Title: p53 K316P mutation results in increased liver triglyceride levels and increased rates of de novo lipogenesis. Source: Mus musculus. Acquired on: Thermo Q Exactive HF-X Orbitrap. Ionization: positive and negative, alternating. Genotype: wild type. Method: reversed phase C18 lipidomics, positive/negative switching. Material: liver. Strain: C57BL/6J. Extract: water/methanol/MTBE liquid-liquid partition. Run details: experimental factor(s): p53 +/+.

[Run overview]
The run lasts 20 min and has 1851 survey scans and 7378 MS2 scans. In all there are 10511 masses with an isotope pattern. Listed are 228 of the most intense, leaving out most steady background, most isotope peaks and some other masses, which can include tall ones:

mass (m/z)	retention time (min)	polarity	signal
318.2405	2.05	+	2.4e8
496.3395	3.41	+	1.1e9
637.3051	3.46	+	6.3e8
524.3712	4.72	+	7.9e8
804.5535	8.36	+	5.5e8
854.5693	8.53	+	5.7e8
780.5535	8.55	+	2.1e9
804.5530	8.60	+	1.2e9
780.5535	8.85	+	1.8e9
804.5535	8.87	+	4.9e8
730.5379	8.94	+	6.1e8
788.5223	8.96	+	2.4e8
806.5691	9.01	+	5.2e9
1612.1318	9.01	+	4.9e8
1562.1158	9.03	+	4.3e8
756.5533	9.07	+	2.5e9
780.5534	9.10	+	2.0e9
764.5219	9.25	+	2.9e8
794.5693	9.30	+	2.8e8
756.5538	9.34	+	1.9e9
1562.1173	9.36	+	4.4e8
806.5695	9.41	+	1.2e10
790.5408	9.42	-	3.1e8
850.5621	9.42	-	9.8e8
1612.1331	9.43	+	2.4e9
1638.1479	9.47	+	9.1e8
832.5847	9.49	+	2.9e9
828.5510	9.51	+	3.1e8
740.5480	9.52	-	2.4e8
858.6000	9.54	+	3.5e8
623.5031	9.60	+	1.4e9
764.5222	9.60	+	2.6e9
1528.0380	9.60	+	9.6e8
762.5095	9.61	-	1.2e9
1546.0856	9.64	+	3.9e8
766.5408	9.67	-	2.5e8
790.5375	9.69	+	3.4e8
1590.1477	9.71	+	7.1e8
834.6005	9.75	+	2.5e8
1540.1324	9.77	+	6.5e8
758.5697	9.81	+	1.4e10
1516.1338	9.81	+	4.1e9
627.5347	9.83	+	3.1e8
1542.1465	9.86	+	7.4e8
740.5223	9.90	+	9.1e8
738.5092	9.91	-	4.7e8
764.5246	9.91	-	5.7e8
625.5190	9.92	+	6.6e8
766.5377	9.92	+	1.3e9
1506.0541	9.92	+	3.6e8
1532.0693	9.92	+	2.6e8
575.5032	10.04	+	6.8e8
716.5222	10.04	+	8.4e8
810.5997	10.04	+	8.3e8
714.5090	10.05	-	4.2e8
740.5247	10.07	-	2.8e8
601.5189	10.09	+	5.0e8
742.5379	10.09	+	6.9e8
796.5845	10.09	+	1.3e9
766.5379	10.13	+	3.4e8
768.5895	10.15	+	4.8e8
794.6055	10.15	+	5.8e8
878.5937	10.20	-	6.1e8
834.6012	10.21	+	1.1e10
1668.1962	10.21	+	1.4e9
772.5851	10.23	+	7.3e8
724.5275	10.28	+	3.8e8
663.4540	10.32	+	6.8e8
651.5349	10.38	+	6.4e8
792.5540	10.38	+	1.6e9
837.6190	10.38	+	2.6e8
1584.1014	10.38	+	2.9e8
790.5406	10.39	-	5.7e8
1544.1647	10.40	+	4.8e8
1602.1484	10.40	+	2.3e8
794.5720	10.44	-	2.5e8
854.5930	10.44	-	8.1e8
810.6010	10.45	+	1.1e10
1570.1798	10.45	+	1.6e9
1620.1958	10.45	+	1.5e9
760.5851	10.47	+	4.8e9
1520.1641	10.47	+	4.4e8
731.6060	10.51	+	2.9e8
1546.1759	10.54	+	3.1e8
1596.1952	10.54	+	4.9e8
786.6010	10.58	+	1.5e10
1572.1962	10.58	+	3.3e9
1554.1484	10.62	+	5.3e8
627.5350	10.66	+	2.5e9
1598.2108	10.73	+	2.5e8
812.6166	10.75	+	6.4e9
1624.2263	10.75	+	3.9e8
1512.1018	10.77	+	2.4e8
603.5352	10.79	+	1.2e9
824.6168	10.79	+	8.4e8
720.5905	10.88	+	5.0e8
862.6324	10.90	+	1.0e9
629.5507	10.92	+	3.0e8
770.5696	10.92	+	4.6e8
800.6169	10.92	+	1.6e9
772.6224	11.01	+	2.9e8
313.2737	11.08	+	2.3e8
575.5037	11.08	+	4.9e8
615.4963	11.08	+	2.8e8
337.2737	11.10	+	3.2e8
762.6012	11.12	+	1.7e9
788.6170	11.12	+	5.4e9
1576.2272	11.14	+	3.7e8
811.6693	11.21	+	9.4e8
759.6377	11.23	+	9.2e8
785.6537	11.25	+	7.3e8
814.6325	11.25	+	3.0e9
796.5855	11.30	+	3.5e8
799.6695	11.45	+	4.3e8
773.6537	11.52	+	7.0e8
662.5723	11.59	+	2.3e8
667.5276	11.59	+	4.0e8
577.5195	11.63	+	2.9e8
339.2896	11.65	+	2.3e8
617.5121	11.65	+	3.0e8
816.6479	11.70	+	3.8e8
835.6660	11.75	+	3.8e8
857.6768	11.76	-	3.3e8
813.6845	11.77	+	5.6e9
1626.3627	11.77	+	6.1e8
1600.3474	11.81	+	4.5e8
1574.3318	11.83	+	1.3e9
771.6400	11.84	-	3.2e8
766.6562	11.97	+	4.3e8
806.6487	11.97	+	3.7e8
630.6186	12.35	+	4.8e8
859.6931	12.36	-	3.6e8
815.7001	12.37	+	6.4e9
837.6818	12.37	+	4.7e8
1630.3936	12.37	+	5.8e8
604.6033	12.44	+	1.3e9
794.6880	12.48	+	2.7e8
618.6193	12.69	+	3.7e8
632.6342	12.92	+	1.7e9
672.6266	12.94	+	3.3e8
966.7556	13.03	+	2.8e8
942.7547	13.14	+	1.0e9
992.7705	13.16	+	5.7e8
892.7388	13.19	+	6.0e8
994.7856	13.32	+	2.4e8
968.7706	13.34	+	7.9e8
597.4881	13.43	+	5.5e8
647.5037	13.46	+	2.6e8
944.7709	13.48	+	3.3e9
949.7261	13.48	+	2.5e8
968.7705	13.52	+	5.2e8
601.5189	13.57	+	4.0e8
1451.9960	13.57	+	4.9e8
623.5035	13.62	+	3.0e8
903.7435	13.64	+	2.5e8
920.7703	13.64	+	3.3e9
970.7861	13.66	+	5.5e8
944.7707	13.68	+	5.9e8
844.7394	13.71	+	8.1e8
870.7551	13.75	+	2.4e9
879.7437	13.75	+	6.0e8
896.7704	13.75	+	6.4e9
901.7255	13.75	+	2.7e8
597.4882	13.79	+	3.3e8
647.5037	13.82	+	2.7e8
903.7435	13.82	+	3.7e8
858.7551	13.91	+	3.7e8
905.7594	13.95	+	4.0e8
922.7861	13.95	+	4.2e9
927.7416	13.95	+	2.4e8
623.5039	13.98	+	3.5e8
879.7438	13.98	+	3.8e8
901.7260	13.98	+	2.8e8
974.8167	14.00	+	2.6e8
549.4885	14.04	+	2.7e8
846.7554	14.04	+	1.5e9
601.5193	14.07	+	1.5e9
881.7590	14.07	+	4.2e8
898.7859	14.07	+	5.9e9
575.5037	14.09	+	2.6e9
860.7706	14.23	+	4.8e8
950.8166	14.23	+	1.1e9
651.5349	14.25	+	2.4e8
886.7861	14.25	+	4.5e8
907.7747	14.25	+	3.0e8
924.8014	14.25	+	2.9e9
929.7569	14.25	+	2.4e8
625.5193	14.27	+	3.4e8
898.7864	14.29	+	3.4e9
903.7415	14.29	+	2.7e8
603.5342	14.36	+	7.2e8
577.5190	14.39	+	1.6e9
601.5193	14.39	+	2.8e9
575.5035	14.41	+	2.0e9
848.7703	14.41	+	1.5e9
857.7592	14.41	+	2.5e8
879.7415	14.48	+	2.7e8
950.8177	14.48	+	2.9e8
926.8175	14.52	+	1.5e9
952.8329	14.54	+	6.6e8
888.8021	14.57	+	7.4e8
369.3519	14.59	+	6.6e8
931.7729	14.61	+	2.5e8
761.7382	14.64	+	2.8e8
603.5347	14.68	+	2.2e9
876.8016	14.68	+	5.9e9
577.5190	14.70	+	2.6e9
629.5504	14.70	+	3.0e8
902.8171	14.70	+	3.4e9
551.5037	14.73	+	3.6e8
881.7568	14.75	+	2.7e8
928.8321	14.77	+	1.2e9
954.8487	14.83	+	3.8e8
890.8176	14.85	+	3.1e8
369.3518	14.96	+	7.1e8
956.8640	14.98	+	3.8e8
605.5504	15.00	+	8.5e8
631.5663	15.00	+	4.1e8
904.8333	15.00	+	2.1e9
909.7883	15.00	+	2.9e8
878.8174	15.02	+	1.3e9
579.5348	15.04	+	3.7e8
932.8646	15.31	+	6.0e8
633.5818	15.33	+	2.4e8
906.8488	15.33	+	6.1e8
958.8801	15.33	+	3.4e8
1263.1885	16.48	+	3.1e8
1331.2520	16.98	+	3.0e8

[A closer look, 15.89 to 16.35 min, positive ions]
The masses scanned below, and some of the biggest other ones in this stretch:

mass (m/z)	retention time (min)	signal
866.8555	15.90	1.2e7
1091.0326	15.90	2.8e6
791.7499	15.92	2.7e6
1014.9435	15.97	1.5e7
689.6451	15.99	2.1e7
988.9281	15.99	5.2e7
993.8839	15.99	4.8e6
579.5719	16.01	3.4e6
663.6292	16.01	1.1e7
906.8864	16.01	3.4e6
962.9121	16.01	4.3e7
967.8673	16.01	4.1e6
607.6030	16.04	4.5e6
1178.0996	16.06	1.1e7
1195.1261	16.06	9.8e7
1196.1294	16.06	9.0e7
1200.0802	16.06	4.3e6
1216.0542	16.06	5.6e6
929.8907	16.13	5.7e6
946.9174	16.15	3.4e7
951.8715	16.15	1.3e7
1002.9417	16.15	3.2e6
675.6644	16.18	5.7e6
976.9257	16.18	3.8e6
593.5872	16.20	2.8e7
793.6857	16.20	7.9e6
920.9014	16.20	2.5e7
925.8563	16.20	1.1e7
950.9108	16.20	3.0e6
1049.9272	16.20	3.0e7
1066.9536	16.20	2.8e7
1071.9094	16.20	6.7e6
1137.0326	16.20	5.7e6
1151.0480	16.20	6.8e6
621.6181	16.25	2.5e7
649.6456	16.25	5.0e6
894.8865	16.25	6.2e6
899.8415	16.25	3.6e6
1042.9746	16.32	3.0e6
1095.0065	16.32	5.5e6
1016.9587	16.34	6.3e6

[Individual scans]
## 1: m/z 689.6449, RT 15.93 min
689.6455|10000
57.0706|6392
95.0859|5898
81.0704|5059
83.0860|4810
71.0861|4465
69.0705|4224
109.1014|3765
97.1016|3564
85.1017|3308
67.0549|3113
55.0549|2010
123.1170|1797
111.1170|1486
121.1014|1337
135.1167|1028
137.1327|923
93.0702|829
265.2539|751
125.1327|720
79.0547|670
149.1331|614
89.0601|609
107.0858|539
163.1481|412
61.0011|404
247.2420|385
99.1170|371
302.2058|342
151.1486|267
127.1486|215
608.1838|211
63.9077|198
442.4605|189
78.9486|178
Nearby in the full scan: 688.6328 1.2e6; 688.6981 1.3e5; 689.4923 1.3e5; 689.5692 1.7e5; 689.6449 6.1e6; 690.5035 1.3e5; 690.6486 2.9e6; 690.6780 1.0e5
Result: Best ion formula, uncertain: C45H85O4+.
Fragment ions:
55.0549 C4H7+
57.0706 C4H9+
67.0549 C5H7+
69.0705 C5H9+
71.0861 C5H11+
79.0547 C6H7+
81.0704 C6H9+
83.0860 C6H11+
85.1017 C6H13+
93.0702 C7H9+
95.0859 C7H11+
97.1016 C7H13+
99.1170 C7H15+
107.0858 C8H11+
109.1014 C8H13+
111.1170 C8H15+
121.1014 C9H13+
123.1170 C9H15+
125.1327 C9H17+
135.1167 C10H15+
137.1327 C10H17+
149.1331 C11H17+
151.1486 C11H19+
163.1481 C12H19+
247.2420 C18H31+
265.2539 C18H33O+
689.6455 C45H85O4+ precursor

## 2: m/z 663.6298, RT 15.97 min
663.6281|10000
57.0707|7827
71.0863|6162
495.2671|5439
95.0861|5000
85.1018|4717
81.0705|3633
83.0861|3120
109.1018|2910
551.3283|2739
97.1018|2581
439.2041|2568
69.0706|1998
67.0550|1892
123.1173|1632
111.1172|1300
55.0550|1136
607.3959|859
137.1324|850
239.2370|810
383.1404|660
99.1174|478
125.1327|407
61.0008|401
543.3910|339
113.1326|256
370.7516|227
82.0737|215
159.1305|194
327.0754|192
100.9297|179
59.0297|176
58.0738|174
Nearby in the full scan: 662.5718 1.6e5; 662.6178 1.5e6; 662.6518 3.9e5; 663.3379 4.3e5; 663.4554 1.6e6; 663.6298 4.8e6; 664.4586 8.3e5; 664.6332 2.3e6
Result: Best ion formula, uncertain: C43H83O4+.
Fragment ions:
55.0550 C4H7+
57.0707 C4H9+
67.0550 C5H7+
69.0706 C5H9+
71.0863 C5H11+
81.0705 C6H9+
83.0861 C6H11+
85.1018 C6H13+
95.0861 C7H11+
97.1018 C7H13+
99.1174 C7H15+
109.1018 C8H13+
111.1172 C8H15+
123.1173 C9H15+
125.1327 C9H17+
137.1324 C10H17+
239.2370 C16H31O+
663.6281 C43H83O4+ precursor

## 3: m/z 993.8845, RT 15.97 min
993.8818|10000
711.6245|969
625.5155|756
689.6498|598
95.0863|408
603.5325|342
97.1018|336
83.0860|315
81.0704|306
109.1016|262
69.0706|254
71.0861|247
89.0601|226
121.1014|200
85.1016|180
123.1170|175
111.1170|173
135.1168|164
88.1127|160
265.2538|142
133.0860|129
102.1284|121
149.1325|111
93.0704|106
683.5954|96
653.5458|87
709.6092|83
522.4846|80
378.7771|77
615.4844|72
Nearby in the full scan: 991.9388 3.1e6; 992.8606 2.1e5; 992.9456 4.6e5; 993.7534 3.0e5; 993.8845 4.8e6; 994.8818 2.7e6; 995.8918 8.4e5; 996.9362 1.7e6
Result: Composition C63H118NaO6+; not identified further. Class: Glycerolipids.
Fragment ions:
69.0706 C5H9+
71.0861 C5H11+
81.0704 C6H9+
83.0860 C6H11+
85.1016 C6H13+
93.0704 C7H9+
95.0863 C7H11+
97.1018 C7H13+
109.1016 C8H13+
111.1170 C8H15+
121.1014 C9H13+
123.1170 C9H15+
135.1168 C10H15+
149.1325 C11H17+
265.2538 C18H33O+
603.5325 C37H72NaO4+
683.5954 C43H80NaO4+
689.6498 C45H85O4+
993.8818 C63H118NaO6+ precursor

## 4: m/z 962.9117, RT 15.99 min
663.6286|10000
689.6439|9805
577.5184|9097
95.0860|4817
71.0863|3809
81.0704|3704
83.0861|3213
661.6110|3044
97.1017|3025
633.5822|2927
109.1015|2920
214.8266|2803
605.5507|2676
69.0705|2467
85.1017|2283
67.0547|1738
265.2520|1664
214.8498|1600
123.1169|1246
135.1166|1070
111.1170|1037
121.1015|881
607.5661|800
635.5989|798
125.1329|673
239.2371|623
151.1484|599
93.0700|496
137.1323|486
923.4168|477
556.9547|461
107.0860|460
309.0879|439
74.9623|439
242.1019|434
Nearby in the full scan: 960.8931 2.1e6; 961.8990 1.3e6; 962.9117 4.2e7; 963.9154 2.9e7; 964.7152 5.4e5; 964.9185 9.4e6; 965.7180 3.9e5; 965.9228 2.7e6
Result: Level 3: TG 58:1 | C61H116O6 | [M+NH4]+.
Fragment ions:
67.0547 C5H7+
69.0705 C5H9+
71.0863 C5H11+
81.0704 C6H9+
83.0861 C6H11+
85.1017 C6H13+
93.0700 C7H9+
95.0860 C7H11+
97.1017 C7H13+
107.0860 C8H11+
109.1015 C8H13+
111.1170 C8H15+
121.1015 C9H13+
123.1169 C9H15+
125.1329 C9H17+
135.1166 C10H15+
137.1323 C10H17+
151.1484 C11H19+
239.2371 C16H31O+
577.5184 C37H69O4+
605.5507 C39H73O4+
607.5661 C39H75O4+
633.5822 C41H77O4+
635.5989 C41H79O4+
663.6286 C43H83O4+
689.6439 C45H85O4+

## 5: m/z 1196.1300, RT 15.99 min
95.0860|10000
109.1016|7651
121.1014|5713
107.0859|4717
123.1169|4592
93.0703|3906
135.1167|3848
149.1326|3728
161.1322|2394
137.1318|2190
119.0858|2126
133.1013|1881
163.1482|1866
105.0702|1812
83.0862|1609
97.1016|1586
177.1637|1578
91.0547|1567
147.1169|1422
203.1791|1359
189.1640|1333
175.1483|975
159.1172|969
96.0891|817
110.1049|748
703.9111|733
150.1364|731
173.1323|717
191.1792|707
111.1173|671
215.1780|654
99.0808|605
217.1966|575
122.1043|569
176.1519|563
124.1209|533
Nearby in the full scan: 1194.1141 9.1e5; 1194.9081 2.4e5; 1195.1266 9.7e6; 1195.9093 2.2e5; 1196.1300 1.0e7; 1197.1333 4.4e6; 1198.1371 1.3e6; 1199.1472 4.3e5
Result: By mass alone: 173.1323 C13H17+, 163.1482 C12H19+, 159.1172 C12H15+, 149.1326 C11H17+, 147.1169 C11H15+, 135.1167 C10H15+, 133.1013 C10H13+, 123.1169 C9H15+, 121.1014 C9H13+, 119.0858 C9H11+, 111.1173 C8H15+, 109.1016 C8H13+, 107.0859 C8H11+, 105.0702 C8H9+, 99.0808 C6H11O+, 97.1016 C7H13+, 95.0860 C7H11+, 93.0703 C7H9+, 91.0547 C7H7+, 83.0862 C6H11+. Commonly read as 91.0547 (benzyl or tropylium), though other structures fit. Formula: undetermined. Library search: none.

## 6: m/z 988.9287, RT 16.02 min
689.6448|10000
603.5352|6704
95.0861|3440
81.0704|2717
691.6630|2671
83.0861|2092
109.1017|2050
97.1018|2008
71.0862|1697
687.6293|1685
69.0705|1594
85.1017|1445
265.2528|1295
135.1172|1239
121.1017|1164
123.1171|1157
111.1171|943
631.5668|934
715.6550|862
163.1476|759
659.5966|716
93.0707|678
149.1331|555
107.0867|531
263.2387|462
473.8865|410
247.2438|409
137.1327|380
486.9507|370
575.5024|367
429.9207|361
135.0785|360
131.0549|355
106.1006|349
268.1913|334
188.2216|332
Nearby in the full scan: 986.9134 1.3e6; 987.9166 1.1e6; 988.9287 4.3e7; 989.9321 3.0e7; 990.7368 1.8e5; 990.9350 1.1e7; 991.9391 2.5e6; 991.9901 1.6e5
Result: triacylglycerol; TG 60:2; C63H118O6; [M+NH4]+. Only the total of carbons and double bonds is known.
Fragment ions:
69.0705 C5H9+
71.0862 C5H11+
81.0704 C6H9+
83.0861 C6H11+
85.1017 C6H13+
93.0707 C7H9+
95.0861 C7H11+
97.1018 C7H13+
107.0867 C8H11+
109.1017 C8H13+
111.1171 C8H15+
121.1017 C9H13+
123.1171 C9H15+
135.1172 C10H15+
149.1331 C11H17+
247.2438 C18H31+
263.2387 C18H31O+
265.2528 C18H33O+
603.5352 C39H71O4+
631.5668 C41H75O4+
659.5966 C43H79O4+
687.6293 C45H83O4+
689.6448 C45H85O4+
691.6630 C45H87O4+

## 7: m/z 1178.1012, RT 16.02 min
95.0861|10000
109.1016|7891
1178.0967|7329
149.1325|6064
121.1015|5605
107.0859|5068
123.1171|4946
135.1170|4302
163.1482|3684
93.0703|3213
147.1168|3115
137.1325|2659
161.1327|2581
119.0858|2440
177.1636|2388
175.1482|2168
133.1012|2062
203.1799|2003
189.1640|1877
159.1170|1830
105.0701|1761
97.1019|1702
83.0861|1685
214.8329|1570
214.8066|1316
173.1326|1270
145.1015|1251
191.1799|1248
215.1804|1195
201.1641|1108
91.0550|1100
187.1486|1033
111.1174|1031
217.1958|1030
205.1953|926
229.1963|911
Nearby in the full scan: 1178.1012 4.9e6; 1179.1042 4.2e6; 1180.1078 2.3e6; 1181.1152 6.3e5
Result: By mass alone: 173.1326 C13H17+, 163.1482 C12H19+, 161.1327 C12H17+, 159.1170 C12H15+, 149.1325 C11H17+, 147.1168 C11H15+, 145.1015 C11H13+, 137.1325 C10H17+, 135.1170 C10H15+, 133.1012 C10H13+, 123.1171 C9H15+, 121.1015 C9H13+, 119.0858 C9H11+, 111.1174 C8H15+, 109.1016 C8H13+, 107.0859 C8H11+, 105.0701 C8H9+, 97.1019 C7H13+, 95.0861 C7H11+, 93.0703 C7H9+, 91.0550 C7H7+, 83.0861 C6H11+. Formula: undetermined. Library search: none.

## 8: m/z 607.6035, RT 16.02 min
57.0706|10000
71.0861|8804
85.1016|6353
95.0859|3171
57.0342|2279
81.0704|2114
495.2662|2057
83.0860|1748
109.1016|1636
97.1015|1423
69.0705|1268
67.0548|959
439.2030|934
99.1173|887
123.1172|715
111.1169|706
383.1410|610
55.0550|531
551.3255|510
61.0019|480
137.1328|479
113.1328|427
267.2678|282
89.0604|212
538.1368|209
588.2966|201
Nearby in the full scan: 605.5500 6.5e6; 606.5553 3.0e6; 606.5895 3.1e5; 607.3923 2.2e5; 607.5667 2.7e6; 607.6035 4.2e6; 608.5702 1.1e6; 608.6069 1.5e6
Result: Ranked ion formulas (unconfirmed): C40H79O3+ 0.87. Top candidate: [M+H]+ of C40H78O3. Under C40H79O3+: peaks explained: 137.1328 C10H17+, 123.1172 C9H15+, 113.1328 C8H17+, 111.1169 C8H15+, 109.1016 C8H13+, 99.1173 C7H15+, 97.1015 C7H13+, 95.0859 C7H11+, 85.1016 C6H13+, 83.0860 C6H11+, 81.0704 C6H9+, 71.0861 C5H11+, 69.0705 C5H9+, 67.0548 C5H7+, 57.0706 C4H9+, 57.0342 C3H5O+, 55.0550 C4H7+. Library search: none.

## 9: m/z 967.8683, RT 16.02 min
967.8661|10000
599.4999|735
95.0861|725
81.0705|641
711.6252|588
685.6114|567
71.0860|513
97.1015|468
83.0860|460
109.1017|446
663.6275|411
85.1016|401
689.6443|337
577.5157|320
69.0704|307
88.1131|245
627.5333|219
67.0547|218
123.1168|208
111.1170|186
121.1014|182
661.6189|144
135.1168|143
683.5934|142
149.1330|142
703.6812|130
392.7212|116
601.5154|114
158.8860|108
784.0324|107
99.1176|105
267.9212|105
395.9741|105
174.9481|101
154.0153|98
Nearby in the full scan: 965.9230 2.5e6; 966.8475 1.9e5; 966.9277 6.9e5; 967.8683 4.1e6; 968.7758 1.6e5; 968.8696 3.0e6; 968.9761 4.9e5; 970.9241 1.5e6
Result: Comes out with scan 4, and the two masses fit one molecule, C61H116O6, as [M+NH4]+ there and [M+Na]+ here. So this ion is probably C61H116NaO6+.
Fragment ions:
67.0547 C5H7+
69.0704 C5H9+
71.0860 C5H11+
81.0705 C6H9+
83.0860 C6H11+
85.1016 C6H13+
95.0861 C7H11+
97.1015 C7H13+
99.1176 C7H15+
109.1017 C8H13+
111.1170 C8H15+
121.1014 C9H13+
123.1168 C9H15+
135.1168 C10H15+
149.1330 C11H17+
627.5333 C39H72NaO4+
663.6275 C41H84NaO4+
685.6114 C43H82NaO4+
967.8661 C61H116NaO6+ precursor

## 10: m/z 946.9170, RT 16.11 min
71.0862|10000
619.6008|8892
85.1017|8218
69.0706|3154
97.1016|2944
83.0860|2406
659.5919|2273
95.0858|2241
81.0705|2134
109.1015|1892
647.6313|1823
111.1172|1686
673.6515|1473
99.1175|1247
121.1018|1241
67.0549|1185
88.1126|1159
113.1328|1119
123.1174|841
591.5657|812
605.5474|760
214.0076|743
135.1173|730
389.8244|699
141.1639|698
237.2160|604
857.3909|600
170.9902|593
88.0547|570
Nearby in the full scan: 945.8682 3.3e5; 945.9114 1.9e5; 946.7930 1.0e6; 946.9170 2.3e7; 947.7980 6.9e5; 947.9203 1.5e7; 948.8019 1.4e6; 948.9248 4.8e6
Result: By mass alone: 141.1639 C10H21+, 135.1173 C10H15+, 123.1174 C9H15+, 121.1018 C9H13+, 113.1328 C8H17+, 111.1172 C8H15+, 109.1015 C8H13+, 99.1175 C7H15+, 97.1016 C7H13+, 95.0858 C7H11+, 88.1126 C5H14N+, 85.1017 C6H13+, 83.0860 C6H11+, 81.0705 C6H9+, 71.0862 C5H11+, 69.0706 C5H9+, 67.0549 C5H7+. Formula: undetermined. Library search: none.

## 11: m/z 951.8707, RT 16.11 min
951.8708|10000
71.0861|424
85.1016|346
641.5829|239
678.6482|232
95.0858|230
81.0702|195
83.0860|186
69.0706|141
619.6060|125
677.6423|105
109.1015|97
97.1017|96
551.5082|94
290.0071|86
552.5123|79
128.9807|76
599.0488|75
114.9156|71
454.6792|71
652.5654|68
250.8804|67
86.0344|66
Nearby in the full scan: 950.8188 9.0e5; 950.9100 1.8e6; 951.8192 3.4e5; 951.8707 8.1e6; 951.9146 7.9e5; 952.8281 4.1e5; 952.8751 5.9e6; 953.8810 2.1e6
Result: By mass alone: 109.1015 C8H13+, 97.1017 C7H13+, 95.0858 C7H11+, 85.1016 C6H13+, 83.0860 C6H11+, 81.0702 C6H9+, 71.0861 C5H11+, 69.0706 C5H9+. Formula: undetermined. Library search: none.

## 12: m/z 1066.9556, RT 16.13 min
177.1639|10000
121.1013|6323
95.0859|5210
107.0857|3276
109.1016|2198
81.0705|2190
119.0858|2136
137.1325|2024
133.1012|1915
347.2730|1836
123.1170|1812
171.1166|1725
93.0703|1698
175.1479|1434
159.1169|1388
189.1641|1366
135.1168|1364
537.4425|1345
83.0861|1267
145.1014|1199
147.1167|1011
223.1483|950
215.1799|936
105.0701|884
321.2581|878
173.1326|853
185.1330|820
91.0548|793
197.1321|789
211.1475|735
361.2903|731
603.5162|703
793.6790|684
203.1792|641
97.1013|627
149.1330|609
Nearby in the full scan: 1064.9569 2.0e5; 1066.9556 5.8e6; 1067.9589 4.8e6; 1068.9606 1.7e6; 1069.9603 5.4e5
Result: By mass alone: 173.1326 C13H17+, 159.1169 C12H15+, 149.1330 C11H17+, 147.1167 C11H15+, 145.1014 C11H13+, 137.1325 C10H17+, 135.1168 C10H15+, 133.1012 C10H13+, 123.1170 C9H15+, 121.1013 C9H13+, 119.0858 C9H11+, 109.1016 C8H13+, 107.0857 C8H11+, 105.0701 C8H9+, 97.1013 C7H13+, 95.0859 C7H11+, 93.0703 C7H9+, 91.0548 C7H7+, 83.0861 C6H11+, 81.0705 C6H9+. Formula: undetermined. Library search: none.

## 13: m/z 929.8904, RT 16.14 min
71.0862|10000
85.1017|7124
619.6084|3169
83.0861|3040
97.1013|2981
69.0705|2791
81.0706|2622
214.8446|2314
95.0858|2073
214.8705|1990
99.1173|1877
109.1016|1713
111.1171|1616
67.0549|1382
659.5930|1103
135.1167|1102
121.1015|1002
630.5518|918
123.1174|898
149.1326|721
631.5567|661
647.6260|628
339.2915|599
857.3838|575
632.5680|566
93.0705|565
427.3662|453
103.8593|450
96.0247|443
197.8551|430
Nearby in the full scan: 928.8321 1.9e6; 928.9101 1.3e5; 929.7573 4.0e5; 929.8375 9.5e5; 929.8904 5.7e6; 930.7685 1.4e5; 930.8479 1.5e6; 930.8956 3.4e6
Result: Best ion formula, uncertain: C61H117O5+.
Fragment ions:
67.0549 C5H7+
69.0705 C5H9+
71.0862 C5H11+
81.0706 C6H9+
83.0861 C6H11+
85.1017 C6H13+
93.0705 C7H9+
95.0858 C7H11+
97.1013 C7H13+
99.1173 C7H15+
109.1016 C8H13+
111.1171 C8H15+
121.1015 C9H13+
123.1174 C9H15+
135.1167 C10H15+
149.1326 C11H17+
339.2915 C21H39O3+

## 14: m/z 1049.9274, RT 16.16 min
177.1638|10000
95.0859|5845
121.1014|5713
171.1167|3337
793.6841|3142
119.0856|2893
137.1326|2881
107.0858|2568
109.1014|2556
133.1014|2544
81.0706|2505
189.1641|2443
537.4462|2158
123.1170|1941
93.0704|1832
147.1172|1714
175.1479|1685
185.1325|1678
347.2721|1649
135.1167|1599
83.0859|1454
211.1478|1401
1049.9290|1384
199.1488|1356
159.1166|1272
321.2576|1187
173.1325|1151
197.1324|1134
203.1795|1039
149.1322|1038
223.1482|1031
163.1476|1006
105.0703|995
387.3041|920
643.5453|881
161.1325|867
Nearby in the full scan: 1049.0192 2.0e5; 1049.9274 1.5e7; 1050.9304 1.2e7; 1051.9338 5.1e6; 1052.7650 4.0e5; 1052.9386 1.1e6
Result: By mass alone: 173.1325 C13H17+, 171.1167 C13H15+, 161.1325 C12H17+, 147.1172 C11H15+, 137.1326 C10H17+, 135.1167 C10H15+, 133.1014 C10H13+, 123.1170 C9H15+, 121.1014 C9H13+, 119.0856 C9H11+, 109.1014 C8H13+, 107.0858 C8H11+, 105.0703 C8H9+, 95.0859 C7H11+, 93.0704 C7H9+, 83.0859 C6H11+, 81.0706 C6H9+. Formula: undetermined. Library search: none.

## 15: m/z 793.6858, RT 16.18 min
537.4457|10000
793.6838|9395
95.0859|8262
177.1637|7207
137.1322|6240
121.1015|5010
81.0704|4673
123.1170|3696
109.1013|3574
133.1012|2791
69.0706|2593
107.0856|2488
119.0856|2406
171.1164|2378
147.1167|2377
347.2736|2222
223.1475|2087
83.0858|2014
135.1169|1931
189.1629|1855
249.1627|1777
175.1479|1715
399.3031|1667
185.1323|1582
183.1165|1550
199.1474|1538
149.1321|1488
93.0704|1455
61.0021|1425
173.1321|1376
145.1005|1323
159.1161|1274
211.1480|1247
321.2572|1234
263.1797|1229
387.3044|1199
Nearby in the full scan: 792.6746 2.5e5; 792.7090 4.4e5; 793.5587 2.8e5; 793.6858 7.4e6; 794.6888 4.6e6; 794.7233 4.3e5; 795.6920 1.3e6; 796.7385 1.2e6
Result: By mass alone: 147.1167 C11H15+, 137.1322 C10H17+, 135.1169 C10H15+, 133.1012 C10H13+, 123.1170 C9H15+, 121.1015 C9H13+, 119.0856 C9H11+, 109.1013 C8H13+, 107.0856 C8H11+, 95.0859 C7H11+, 93.0704 C7H9+, 83.0858 C6H11+, 81.0704 C6H9+, 69.0706 C5H9+. Formula: undetermined. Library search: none.

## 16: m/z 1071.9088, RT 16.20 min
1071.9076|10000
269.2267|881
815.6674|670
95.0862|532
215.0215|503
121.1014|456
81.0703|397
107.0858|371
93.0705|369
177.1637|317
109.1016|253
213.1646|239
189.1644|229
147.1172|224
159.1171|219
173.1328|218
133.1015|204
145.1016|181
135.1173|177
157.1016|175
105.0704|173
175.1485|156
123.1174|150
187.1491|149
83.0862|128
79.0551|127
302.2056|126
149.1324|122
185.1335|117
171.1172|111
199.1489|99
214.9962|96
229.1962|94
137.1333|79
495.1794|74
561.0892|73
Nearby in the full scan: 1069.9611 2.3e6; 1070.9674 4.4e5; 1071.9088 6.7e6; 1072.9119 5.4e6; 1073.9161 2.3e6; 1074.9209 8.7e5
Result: By mass alone: 173.1328 C13H17+, 171.1172 C13H15+, 159.1171 C12H15+, 157.1016 C12H13+, 149.1324 C11H17+, 147.1172 C11H15+, 145.1016 C11H13+, 137.1333 C10H17+, 135.1173 C10H15+, 133.1015 C10H13+, 123.1174 C9H15+, 121.1014 C9H13+, 109.1016 C8H13+, 107.0858 C8H11+, 105.0704 C8H9+, 95.0862 C7H11+, 93.0705 C7H9+, 83.0862 C6H11+, 81.0703 C6H9+, 79.0551 C6H7+. Formula: undetermined. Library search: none.

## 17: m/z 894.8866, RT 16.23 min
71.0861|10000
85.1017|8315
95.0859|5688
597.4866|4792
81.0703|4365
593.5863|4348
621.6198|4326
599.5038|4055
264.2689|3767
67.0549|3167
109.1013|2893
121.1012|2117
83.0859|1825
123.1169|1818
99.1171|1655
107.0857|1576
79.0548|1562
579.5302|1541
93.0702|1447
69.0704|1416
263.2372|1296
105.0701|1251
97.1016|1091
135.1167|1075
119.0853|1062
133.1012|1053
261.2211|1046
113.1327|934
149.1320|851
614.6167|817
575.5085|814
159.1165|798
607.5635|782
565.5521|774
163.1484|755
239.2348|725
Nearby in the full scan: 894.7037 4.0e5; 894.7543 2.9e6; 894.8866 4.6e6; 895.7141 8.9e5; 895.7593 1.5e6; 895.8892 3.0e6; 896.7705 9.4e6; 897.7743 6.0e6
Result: By mass alone: 163.1484 C12H19+, 135.1167 C10H15+, 133.1012 C10H13+, 123.1169 C9H15+, 121.1012 C9H13+, 119.0853 C9H11+, 113.1327 C8H17+, 109.1013 C8H13+, 107.0857 C8H11+, 105.0701 C8H9+, 99.1171 C7H15+, 97.1016 C7H13+, 95.0859 C7H11+, 93.0702 C7H9+, 85.1017 C6H13+, 83.0859 C6H11+, 81.0703 C6H9+, 79.0548 C6H7+, 71.0861 C5H11+, 69.0704 C5H9+, 67.0549 C5H7+. Formula: undetermined. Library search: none.

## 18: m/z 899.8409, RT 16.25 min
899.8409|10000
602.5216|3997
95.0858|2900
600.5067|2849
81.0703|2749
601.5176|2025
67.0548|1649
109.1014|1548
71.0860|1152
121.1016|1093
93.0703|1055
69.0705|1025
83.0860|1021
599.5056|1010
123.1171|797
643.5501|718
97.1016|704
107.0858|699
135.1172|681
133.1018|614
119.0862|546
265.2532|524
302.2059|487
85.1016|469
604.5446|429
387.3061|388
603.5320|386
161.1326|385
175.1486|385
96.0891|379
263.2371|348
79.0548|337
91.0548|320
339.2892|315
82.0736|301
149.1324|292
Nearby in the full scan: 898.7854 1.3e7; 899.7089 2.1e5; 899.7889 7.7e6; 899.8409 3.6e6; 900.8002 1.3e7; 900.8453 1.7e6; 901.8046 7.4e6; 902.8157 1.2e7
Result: By mass alone: 161.1326 C12H17+, 149.1324 C11H17+, 135.1172 C10H15+, 133.1018 C10H13+, 123.1171 C9H15+, 121.1016 C9H13+, 119.0862 C9H11+, 109.1014 C8H13+, 107.0858 C8H11+, 97.1016 C7H13+, 95.0858 C7H11+, 93.0703 C7H9+, 91.0548 C7H7+, 85.1016 C6H13+, 83.0860 C6H11+, 81.0703 C6H9+, 79.0548 C6H7+, 71.0860 C5H11+, 69.0705 C5H9+, 67.0548 C5H7+. Formula: undetermined. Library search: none. The spectrum may be mixed.

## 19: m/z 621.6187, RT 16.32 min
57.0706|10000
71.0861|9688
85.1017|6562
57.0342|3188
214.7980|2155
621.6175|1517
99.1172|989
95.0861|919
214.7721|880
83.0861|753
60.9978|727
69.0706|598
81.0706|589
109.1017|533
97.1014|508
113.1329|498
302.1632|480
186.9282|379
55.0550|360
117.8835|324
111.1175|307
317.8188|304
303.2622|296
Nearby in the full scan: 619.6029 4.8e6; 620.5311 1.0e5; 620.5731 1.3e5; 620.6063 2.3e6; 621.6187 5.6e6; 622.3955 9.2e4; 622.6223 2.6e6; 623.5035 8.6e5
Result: Ranked ion formulas (unconfirmed): C41H81O3+ 0.86. Top candidate: [M+H]+ of C41H80O3. Under C41H81O3+: assigned ions: 113.1329 C8H17+, 109.1017 C8H13+, 99.1172 C7H15+, 97.1014 C7H13+, 95.0861 C7H11+, 85.1017 C6H13+, 83.0861 C6H11+, 81.0706 C6H9+, 71.0861 C5H11+, 69.0706 C5H9+, 57.0706 C4H9+, 57.0342 C3H5O+. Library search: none.

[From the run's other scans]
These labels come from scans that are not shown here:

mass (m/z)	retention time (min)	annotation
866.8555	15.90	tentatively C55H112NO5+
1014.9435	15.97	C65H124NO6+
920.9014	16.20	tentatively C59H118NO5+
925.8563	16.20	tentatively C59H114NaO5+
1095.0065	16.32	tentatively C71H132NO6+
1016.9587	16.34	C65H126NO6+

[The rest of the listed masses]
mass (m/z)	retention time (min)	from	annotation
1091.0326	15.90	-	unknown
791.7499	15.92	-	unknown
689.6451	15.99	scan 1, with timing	C45H85O4+, probably an in-source fragment of the molecule that gives 988.9281 (TG 60:2)
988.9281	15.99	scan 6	TG 60:2, C63H118O6 [M+NH4]+
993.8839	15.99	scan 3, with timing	probably [M+Na]+ of the molecule that gives 988.9281 (TG 60:2)
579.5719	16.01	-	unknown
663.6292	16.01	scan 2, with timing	C43H83O4+, probably an in-source fragment of the molecule that gives 962.9121 (TG 58:1)
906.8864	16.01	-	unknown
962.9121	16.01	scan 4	TG 58:1, C61H116O6 [M+NH4]+
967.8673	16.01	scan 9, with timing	probably [M+Na]+ of the molecule that gives 962.9121 (TG 58:1)
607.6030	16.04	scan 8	unknown
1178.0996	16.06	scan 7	unknown
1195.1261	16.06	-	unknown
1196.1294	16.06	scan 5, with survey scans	probably an isotope peak of 1195.1261
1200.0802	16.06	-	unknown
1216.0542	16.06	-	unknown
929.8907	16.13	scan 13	tentatively C61H117O5+, which with 951.8715 and 946.9174 fits [M+H]+ of C61H116O5
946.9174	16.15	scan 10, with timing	probably [M+NH4]+ of the molecule that gives 929.8907 (tentatively C61H116O5)
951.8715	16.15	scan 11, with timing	probably [M+Na]+ of the molecule that gives 929.8907 (tentatively C61H116O5)
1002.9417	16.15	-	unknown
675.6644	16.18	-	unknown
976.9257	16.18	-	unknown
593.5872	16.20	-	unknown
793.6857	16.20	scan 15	unknown
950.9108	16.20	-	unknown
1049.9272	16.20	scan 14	unknown
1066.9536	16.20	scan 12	unknown
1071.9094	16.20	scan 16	unknown
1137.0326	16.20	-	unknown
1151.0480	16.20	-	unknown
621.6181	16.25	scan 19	unknown
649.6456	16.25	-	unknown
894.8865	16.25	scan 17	unknown
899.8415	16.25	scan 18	unknown
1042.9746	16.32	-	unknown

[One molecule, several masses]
- At 15.99 min, 3 masses probably come from one molecule, TG 60:2 (C63H118O6): 988.9281 [M+NH4]+, 993.8839 [M+Na]+ and 689.6451 fragment.
- At 16.01 min, 3 masses probably come from one molecule, TG 58:1 (C61H116O6): 962.9121 [M+NH4]+, 967.8673 [M+Na]+ and 663.6292 fragment.
- At 16.13 min, 3 masses probably come from one molecule, C61H116O5: 929.8907 [M+H]+, 951.8715 [M+Na]+ and 946.9174 [M+NH4]+.